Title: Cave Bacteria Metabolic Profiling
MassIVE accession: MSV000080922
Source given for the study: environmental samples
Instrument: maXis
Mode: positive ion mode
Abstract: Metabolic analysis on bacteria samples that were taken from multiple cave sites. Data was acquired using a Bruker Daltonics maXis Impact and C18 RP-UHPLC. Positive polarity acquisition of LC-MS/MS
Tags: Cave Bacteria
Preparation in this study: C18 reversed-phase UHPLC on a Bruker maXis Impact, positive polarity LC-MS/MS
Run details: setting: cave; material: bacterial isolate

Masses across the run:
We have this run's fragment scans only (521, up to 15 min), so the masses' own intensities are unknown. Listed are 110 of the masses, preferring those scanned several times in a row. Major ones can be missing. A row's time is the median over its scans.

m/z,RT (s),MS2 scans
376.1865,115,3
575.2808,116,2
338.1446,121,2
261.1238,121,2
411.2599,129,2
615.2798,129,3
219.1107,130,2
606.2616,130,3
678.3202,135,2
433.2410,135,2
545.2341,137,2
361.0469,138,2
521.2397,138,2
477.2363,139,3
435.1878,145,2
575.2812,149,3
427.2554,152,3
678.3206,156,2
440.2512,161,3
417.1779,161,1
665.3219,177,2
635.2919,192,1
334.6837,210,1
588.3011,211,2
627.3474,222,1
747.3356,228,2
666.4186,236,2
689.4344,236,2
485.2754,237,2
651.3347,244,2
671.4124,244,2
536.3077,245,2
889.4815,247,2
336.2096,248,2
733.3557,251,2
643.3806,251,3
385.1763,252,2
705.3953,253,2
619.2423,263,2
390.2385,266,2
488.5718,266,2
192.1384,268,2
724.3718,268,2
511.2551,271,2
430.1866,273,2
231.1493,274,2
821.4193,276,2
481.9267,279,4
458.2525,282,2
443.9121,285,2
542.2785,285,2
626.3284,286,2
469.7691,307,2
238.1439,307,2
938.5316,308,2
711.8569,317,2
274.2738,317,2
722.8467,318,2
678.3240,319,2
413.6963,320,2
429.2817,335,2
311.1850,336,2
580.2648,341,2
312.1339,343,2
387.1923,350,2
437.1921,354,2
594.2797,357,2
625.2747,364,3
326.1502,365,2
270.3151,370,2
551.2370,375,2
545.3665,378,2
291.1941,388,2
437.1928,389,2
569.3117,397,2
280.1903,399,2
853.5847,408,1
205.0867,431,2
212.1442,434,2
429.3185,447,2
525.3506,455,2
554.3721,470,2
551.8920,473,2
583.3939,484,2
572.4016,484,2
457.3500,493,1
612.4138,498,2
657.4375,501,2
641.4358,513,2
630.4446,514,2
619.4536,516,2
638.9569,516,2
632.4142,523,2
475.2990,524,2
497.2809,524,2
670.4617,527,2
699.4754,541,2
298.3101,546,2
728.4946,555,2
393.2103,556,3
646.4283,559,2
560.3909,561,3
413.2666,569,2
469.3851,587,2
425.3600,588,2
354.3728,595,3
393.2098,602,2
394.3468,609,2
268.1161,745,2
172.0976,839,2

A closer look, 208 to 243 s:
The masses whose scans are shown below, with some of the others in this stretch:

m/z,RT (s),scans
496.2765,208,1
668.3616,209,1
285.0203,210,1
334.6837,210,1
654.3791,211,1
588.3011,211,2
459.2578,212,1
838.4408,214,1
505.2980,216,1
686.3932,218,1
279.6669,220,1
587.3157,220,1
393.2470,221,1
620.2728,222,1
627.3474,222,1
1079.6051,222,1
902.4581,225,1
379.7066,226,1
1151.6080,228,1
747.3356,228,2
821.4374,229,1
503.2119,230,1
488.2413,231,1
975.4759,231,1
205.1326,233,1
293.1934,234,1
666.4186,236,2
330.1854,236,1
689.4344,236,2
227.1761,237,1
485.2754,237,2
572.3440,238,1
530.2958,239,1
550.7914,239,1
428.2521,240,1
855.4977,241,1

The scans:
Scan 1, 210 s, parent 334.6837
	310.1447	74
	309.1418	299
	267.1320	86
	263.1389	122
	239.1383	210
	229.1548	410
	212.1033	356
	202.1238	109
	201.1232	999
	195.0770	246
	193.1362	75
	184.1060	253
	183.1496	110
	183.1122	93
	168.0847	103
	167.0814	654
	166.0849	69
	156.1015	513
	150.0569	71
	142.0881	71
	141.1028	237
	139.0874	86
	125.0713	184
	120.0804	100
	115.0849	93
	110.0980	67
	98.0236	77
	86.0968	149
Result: Small ions: 115.0849 C5H11N2O+, 110.0980 C7H12N+, 86.0968 C5H12N+.

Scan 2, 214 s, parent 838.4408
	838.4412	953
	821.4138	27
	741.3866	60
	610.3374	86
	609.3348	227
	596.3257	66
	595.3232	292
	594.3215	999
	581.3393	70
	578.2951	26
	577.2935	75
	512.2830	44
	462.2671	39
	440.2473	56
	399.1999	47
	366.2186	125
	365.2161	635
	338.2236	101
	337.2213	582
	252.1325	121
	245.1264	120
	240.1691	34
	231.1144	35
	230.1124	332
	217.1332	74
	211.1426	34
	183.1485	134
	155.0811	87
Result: Tentatively CCC(C)C(NC(=O)C1CCCN1C(=O)CNC(=O)C1CCCN1C(=O)C(Cc1ccccc1)NC(=O)C1CCCN1)C(=O)N1CCCC1C(=O)NC(CC(N)=O)C(=O)O or a related isomer (C41H59N9O10, [M+H]+). Class: Peptidomimetics.
Assigned peaks: 838.4412 = C41H60N9O10+ precursor; 217.1332 = C13H17N2O+; 183.1485 = C10H19N2O+; 155.0811 = C7H11N2O2+

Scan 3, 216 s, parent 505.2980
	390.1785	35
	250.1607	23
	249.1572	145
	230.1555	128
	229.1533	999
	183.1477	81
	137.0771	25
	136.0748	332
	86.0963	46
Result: Tentatively CCC(C)C(NC(=O)C1CCCN1C(=O)C(NC(=O)C(N)Cc1ccc(O)cc1)C(C)CC)C(=O)O or a related isomer (C26H40N4O6, [M+H]+). Class: Polypeptides.
Structure candidates for C26H40N4O6 [M+H]+, most likely first: CCC(C)C(NC(=O)C1CCCN1C(=O)C(NC(=O)C(N)Cc1ccc(O)cc1)C(C)CC)C(=O)O 0.38; CCC(C)C(NC(=O)C1CCCN1C(=O)C(CC(C)C)NC(=O)C(N)Cc1ccc(O)cc1)C(=O)O (in silico) 0.03; CCC(C)C(NC(=O)C(N)Cc1ccc(O)cc1)C(=O)N1CCCC1C(=O)NC(CC(C)C)C(=O)O (in silico) 0.03; something else 0.56
Assigned peaks: 229.1533 = C11H21N2O3+; 183.1477 = C10H19N2O+; 136.0748 = C8H10NO+; 86.0963 = C5H12N+

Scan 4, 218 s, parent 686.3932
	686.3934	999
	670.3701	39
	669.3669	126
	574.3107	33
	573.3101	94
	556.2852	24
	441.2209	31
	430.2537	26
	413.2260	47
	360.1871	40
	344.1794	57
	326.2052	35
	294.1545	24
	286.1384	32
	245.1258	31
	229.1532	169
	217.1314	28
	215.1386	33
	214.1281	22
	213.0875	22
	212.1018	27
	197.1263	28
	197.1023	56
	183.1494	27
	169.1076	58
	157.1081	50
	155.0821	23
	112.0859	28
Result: Tentatively CCC(C)C(NC(=O)C1CCCN1C(=O)C(Cc1ccccc1)NC(=O)C1CCCN1C(=O)CNC(=O)C(N)CCCNC(=N)N)C(=O)O or a related isomer (C33H51N9O7, [M+H]+). Class: Polypeptides.
Assigned peaks: 686.3934 = C33H52N9O7+ precursor; 669.3669 = C33H49N8O7+ (loss of NH3); 556.2852 = C27H38N7O6+; 183.1494 = C10H19N2O+; 169.1076 = C7H13N4O+; 157.1081 = C6H13N4O+; 155.0821 = C7H11N2O2+; 112.0859 = C5H10N3+

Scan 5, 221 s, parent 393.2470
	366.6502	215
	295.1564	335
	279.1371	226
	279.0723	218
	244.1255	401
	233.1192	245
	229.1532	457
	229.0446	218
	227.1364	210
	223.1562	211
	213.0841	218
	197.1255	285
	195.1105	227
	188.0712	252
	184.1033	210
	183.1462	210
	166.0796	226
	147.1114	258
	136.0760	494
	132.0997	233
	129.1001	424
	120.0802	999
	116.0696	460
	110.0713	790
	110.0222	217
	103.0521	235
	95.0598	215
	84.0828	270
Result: Small ions: 147.1114 C6H15N2O2+, 116.0696 C5H10NO2+.

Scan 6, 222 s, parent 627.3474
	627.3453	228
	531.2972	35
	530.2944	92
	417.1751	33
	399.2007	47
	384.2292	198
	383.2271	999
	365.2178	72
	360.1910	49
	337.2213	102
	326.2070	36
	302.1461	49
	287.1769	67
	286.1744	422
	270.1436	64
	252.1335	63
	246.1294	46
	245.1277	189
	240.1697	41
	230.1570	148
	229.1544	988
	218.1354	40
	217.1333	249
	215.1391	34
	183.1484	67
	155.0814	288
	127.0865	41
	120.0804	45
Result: Likely Isoleucine, L-prolyl-phenylalanyl-prolylglycyl-prolyl-, CCC(C)C(NC(=O)C1CCCN1C(=O)CNC(=O)C1CCCN1C(=O)C(Cc1ccccc1)NC(=O)C1CCCN1)C(=O)O or a close isomer (C32H46N6O7, [M+H]+). Class: Polypeptides.
Assigned peaks: 627.3453 = C32H47N6O7+ precursor; 530.2944 = C27H40N5O6+ (loss of C5H7NO); 302.1461 = C11H20N5O5+; 252.1335 = C12H18N3O3+; 245.1277 = C14H17N2O2+; 229.1544 = C11H21N2O3+; 217.1333 = C13H17N2O+; 183.1484 = C10H19N2O+; 155.0814 = C7H11N2O2+; 127.0865 = C6H11N2O+; 120.0804 = C8H10N+

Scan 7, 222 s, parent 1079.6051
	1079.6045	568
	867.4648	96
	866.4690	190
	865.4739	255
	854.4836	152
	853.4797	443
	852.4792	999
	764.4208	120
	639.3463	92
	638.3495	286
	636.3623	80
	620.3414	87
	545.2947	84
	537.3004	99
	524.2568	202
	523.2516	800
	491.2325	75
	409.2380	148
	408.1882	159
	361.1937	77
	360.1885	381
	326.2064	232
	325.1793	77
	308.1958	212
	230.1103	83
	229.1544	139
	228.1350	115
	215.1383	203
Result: Tentative composition C49H83N12O15+.
Assigned peaks: 1079.6045 = C49H83N12O15+ precursor; 228.1350 = C10H18N3O3+

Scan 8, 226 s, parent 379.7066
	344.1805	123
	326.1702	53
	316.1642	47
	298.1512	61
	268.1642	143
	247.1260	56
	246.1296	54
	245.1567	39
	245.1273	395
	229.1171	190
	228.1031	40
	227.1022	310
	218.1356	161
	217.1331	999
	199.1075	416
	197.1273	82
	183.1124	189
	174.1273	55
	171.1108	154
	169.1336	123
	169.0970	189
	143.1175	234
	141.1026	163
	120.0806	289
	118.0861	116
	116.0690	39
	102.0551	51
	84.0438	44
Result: Small ions: 118.0861 C5H12NO2+, 102.0551 C4H8NO2+.

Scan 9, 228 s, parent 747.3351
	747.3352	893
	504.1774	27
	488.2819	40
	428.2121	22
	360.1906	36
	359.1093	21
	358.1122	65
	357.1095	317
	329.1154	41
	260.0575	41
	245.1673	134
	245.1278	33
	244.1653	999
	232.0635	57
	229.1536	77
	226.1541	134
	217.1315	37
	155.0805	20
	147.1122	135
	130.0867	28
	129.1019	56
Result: Tentative composition C30H51N8O12S+. This spectrum alone may not be enough to confirm it.
Assigned peaks: 747.3352 = C30H51N8O12S+ precursor; 244.1653 = C11H22N3O3+; 226.1541 = C11H20N3O2+; 147.1122 = C6H15N2O2+; 129.1019 = C6H13N2O+

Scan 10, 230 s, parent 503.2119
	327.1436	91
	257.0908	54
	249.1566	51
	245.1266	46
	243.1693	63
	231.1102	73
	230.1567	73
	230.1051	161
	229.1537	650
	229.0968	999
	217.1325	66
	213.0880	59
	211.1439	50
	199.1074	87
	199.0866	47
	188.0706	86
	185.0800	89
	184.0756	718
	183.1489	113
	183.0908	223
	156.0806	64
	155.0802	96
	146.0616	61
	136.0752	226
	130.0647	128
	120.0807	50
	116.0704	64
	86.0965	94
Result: Small ions: 116.0704 C5H10NO2+, 86.0965 C5H12N+.

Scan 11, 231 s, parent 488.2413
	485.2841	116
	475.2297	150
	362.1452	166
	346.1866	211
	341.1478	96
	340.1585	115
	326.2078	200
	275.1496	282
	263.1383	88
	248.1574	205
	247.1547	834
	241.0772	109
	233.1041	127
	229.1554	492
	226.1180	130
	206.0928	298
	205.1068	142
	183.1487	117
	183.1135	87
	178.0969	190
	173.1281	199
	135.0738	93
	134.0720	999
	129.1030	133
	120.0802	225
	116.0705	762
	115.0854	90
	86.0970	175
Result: Small ions: 116.0705 C5H10NO2+, 115.0854 C5H11N2O+, 86.0970 C5H12N+. Commonly read as 86.0970 (leucine or isoleucine immonium), though other structures fit.

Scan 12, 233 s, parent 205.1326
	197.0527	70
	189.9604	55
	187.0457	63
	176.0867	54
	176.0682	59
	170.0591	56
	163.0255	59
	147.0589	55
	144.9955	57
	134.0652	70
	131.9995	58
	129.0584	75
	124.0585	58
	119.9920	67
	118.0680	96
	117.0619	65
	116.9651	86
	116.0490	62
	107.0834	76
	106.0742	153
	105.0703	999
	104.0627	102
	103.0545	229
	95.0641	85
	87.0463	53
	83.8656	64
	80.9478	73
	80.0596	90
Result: Tentative composition C12H17N2O+. This scan alone may not settle the call.
Assigned peaks: 116.0490 = C8H6N+ (loss of C4H11NO); 105.0703 = C8H9+; 103.0545 = C8H7+

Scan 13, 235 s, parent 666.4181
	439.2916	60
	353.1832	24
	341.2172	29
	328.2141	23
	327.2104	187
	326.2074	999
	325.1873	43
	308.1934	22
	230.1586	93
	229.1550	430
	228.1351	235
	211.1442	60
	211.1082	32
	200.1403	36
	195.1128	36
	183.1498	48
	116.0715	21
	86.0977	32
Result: Likely formula C32H55N7O8 ([M+H]+, ion C32H56N7O8+). Class: Polypeptides.
Assigned peaks: 229.1550 = C11H21N2O3+; 228.1351 = C10H18N3O3+; 211.1442 = C11H19N2O2+; 183.1498 = C10H19N2O+

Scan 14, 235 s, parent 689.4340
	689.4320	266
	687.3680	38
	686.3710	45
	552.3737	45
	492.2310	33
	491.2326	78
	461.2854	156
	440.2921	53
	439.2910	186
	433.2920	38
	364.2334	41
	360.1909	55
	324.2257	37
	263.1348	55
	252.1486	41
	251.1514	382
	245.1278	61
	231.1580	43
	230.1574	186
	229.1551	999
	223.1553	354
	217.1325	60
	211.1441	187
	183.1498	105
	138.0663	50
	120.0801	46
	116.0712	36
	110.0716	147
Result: Tentatively CC(C)CC(NC(=O)C1CCCN1C(=O)C(CC(C)C)NC(=O)C1CCCN1C(=O)C(CC(C)C)NC(=O)C(N)Cc1cnc[nH]1)C(=O)O or a related isomer (C34H56N8O7, [M+H]+).
Structure candidates for C34H56N8O7 [M+H]+, most likely first: CC(C)CC(NC(=O)C1CCCN1C(=O)C(CC(C)C)NC(=O)C1CCCN1C(=O)C(CC(C)C)NC(=O)C(N)Cc1cnc[nH]1)C(=O)O 0.31; CC(C)CC(N)C(=O)NC(Cc1cnc[nH]1)C(=O)NC(CC(C)C)C(=O)N1CCCC1C(=O)NC(CC(C)C)C(=O)N1CCCC1C(=O)O 0.04; something else 0.65
Assigned peaks: 689.4320 = C34H57N8O7+ precursor; 491.2326 = C21H31N8O6+; 229.1551 = C11H21N2O3+; 217.1325 = C13H17N2O+; 183.1498 = C10H19N2O+; 138.0663 = C6H8N3O+; 120.0801 = C8H10N+; 110.0716 = C5H8N3+

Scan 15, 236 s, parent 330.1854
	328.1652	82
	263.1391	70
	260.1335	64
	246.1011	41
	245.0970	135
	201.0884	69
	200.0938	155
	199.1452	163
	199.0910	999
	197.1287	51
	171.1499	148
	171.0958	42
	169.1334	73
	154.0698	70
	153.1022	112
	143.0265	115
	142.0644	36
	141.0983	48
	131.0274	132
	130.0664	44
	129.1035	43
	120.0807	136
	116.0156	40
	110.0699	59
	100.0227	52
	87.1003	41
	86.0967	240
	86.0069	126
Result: Small ions: 86.0967 C5H12N+. Commonly read as 86.0967 (leucine or isoleucine immonium), though other structures fit. Candidate ion formulas, none certain: C15H28N3O3S+, score 0.47.

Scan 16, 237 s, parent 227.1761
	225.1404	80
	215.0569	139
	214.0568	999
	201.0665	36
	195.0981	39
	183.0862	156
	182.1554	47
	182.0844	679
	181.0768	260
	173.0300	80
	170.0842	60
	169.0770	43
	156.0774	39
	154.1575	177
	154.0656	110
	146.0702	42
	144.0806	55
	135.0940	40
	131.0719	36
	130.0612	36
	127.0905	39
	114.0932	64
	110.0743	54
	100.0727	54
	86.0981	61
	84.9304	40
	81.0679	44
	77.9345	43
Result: Tentative composition C12H23N2O2+. Much of the strong signal is not assigned to this ion.

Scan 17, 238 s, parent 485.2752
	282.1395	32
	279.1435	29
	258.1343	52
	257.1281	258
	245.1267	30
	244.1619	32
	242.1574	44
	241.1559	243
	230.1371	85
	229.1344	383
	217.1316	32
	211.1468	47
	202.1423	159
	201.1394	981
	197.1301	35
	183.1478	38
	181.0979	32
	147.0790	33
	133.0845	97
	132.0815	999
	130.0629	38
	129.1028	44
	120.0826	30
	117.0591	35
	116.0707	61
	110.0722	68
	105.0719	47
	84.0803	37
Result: Likely formula C26H36N4O5 ([M+H]+, ion C26H37N4O5+). Class: Carboxylic acids and derivatives.
Assigned peaks: 257.1281 = C15H17N2O2+; 241.1559 = C12H21N2O3+; 229.1344 = C14H17N2O+; 211.1468 = C16H19+; 201.1394 = C13H17N2+; 132.0815 = C9H10N+; 129.1028 = C6H13N2O+; 116.0707 = C5H10NO2+; 110.0722 = C5H8N3+

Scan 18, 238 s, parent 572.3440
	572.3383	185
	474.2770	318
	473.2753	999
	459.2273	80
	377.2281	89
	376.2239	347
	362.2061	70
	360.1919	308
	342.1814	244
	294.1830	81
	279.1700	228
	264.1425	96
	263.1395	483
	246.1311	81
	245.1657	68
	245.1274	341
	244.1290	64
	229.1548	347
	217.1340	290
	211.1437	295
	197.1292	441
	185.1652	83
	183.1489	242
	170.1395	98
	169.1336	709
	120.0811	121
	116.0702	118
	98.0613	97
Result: Tentatively CC(C)CC(NC(=O)C(Cc1ccccc1)NC(=O)C1CCCN1C(=O)C1CCCN1C(=O)C(N)C(C)C)C(=O)O or a related isomer (C30H45N5O6, [M+H]+). This scan alone may not settle the call.
Assigned peaks: 572.3383 = C30H46N5O6+ precursor; 473.2753 = C25H37N4O5+ (loss of C5H9NO); 459.2273 = C23H31N4O6+; 279.1700 = C15H23N2O3+; 263.1395 = C14H19N2O3+; 245.1657 = C15H21N2O+; 244.1290 = C10H18N3O4+; 229.1548 = C11H21N2O3+; 217.1340 = C13H17N2O+; 211.1437 = C11H19N2O2+; 197.1292 = C10H17N2O2+; 185.1652 = C10H21N2O+; 183.1489 = C10H19N2O+; 169.1336 = C9H17N2O+; 120.0811 = C8H10N+; 116.0702 = C5H10NO2+; 98.0613 = C5H8NO+

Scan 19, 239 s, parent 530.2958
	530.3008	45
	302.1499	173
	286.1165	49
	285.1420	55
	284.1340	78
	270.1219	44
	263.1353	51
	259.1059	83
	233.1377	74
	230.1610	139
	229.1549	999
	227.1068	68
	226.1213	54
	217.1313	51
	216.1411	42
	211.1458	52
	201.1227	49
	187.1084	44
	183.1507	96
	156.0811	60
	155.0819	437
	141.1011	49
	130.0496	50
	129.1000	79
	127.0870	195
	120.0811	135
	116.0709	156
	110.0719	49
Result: Likely formula C27H39N5O6 ([M+H]+, ion C27H40N5O6+). This scan alone may not settle the call.
Structure candidates for C27H39N5O6 [M+H]+, most likely first: CCC(C)C(NC(=O)C1CCCN1C(=O)C(Cc1ccccc1)NC(=O)C1CCCN1C(=O)CN)C(=O)O 0.21; CC(C)CC(NC(=O)C1CCCN1C(=O)C(Cc1ccccc1)NC(=O)C1CCCN1C(=O)CN)C(=O)O 0.12; something else 0.67
Assigned peaks: 530.3008 = C27H40N5O6+ precursor; 302.1499 = C16H20N3O3+; 284.1340 = C11H18N5O4+; 263.1353 = C9H19N4O5+; 229.1549 = C11H21N2O3+; 227.1068 = C15H15O2+; 201.1227 = C9H17N2O3+; 187.1084 = C8H15N2O3+; 183.1507 = C10H19N2O+; 156.0811 = C11H10N+; 155.0819 = C7H11N2O2+; 130.0496 = C5H8NO3+; 127.0870 = C6H11N2O+; 120.0811 = C8H10N+; 116.0709 = C5H10NO2+; 110.0719 = C5H8N3+

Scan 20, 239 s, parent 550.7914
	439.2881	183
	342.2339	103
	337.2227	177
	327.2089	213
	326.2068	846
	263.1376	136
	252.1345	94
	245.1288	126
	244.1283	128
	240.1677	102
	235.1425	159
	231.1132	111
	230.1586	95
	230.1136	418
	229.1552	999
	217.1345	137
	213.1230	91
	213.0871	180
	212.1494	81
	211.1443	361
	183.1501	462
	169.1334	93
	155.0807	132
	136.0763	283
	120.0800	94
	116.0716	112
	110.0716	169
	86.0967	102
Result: Small ions: 116.0716 C5H10NO2+, 86.0967 C5H12N+.

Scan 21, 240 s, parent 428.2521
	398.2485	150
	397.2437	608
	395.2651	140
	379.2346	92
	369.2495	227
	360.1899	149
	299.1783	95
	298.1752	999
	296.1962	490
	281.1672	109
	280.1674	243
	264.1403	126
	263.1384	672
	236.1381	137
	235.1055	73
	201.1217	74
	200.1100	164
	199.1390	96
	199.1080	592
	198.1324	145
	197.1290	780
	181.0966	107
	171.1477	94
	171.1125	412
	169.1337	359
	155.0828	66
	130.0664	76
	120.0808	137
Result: Neutral losses: C5H8 to 360.1899.

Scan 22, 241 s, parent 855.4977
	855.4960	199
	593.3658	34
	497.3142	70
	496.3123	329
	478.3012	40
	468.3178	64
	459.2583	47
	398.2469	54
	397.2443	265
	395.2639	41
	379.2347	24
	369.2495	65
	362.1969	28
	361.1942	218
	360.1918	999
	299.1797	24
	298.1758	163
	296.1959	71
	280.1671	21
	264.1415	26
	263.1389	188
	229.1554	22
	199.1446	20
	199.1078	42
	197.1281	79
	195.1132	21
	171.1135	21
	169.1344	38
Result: Tentatively CC(C)C(NC(=O)C(NC(=O)C1CCCN1C(=O)C(N)C(C)O)C(C)C)C(=O)NC(C(=O)N1CCCC1C(=O)N1CCCC1C(=O)NC(Cc1ccccc1)C(=O)O)C(C)C or a related isomer (C43H66N8O10, [M+H]+). Class: Polypeptides.
Assigned peaks: 855.4960 = C43H67N8O10+ precursor; 199.1078 = C9H15N2O3+

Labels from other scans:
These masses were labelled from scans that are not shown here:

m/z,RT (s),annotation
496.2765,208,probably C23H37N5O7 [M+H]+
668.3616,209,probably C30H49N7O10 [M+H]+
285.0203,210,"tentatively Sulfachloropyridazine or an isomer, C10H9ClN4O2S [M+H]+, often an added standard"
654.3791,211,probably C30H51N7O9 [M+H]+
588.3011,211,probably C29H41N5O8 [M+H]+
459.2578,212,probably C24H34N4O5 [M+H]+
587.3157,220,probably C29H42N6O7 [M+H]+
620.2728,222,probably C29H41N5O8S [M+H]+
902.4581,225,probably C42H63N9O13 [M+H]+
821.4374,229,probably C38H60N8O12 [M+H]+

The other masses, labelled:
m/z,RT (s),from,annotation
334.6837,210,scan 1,not assigned
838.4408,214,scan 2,"tentatively CCC(C)C(NC(=O)C1CCCN1C(=O)CNC(=O)C1CCCN1C(=O)C(Cc1ccccc1)NC(=O)C1CCCN1)C(=O)N1CCCC1C(=O)NC(CC(N)=O)C(=O)O or an isomer, C41H59N9O10 [M+H]+"
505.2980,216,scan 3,"tentatively CCC(C)C(NC(=O)C1CCCN1C(=O)C(NC(=O)C(N)Cc1ccc(O)cc1)C(C)CC)C(=O)O or an isomer, C26H40N4O6 [M+H]+"
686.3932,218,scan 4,"tentatively CCC(C)C(NC(=O)C1CCCN1C(=O)C(Cc1ccccc1)NC(=O)C1CCCN1C(=O)CNC(=O)C(N)CCCNC(=N)N)C(=O)O or an isomer, C33H51N9O7 [M+H]+"
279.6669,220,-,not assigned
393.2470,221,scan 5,not assigned
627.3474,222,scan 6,"likely Isoleucine, L-prolyl-phenylalanyl-prolylglycyl-prolyl- or an isomer, C32H46N6O7 [M+H]+"
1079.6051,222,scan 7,tentatively C49H83N12O15+
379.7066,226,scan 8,not assigned
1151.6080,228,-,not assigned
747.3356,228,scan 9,tentatively C30H51N8O12S+
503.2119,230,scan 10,not assigned
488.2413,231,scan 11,not assigned
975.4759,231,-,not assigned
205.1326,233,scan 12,tentatively C12H17N2O+
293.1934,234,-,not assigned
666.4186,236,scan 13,probably C32H55N7O8 [M+H]+
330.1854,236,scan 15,not assigned
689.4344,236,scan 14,"tentatively CC(C)CC(NC(=O)C1CCCN1C(=O)C(CC(C)C)NC(=O)C1CCCN1C(=O)C(CC(C)C)NC(=O)C(N)Cc1cnc[nH]1)C(=O)O or an isomer, C34H56N8O7 [M+H]+"
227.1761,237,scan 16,tentatively C12H23N2O2+ (the spectrum may be mixed)
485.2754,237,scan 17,probably C26H36N4O5 [M+H]+
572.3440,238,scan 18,"tentatively CC(C)CC(NC(=O)C(Cc1ccccc1)NC(=O)C1CCCN1C(=O)C1CCCN1C(=O)C(N)C(C)C)C(=O)O or an isomer, C30H45N5O6 [M+H]+"
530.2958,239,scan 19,probably C27H39N5O6 [M+H]+
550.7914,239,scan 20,not assigned
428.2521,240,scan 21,not assigned
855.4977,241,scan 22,"tentatively CC(C)C(NC(=O)C(NC(=O)C1CCCN1C(=O)C(N)C(C)O)C(C)C)C(=O)NC(C(=O)N1CCCC1C(=O)N1CCCC1C(=O)NC(Cc1ccccc1)C(=O)O)C(C)C or an isomer, C43H66N8O10 [M+H]+"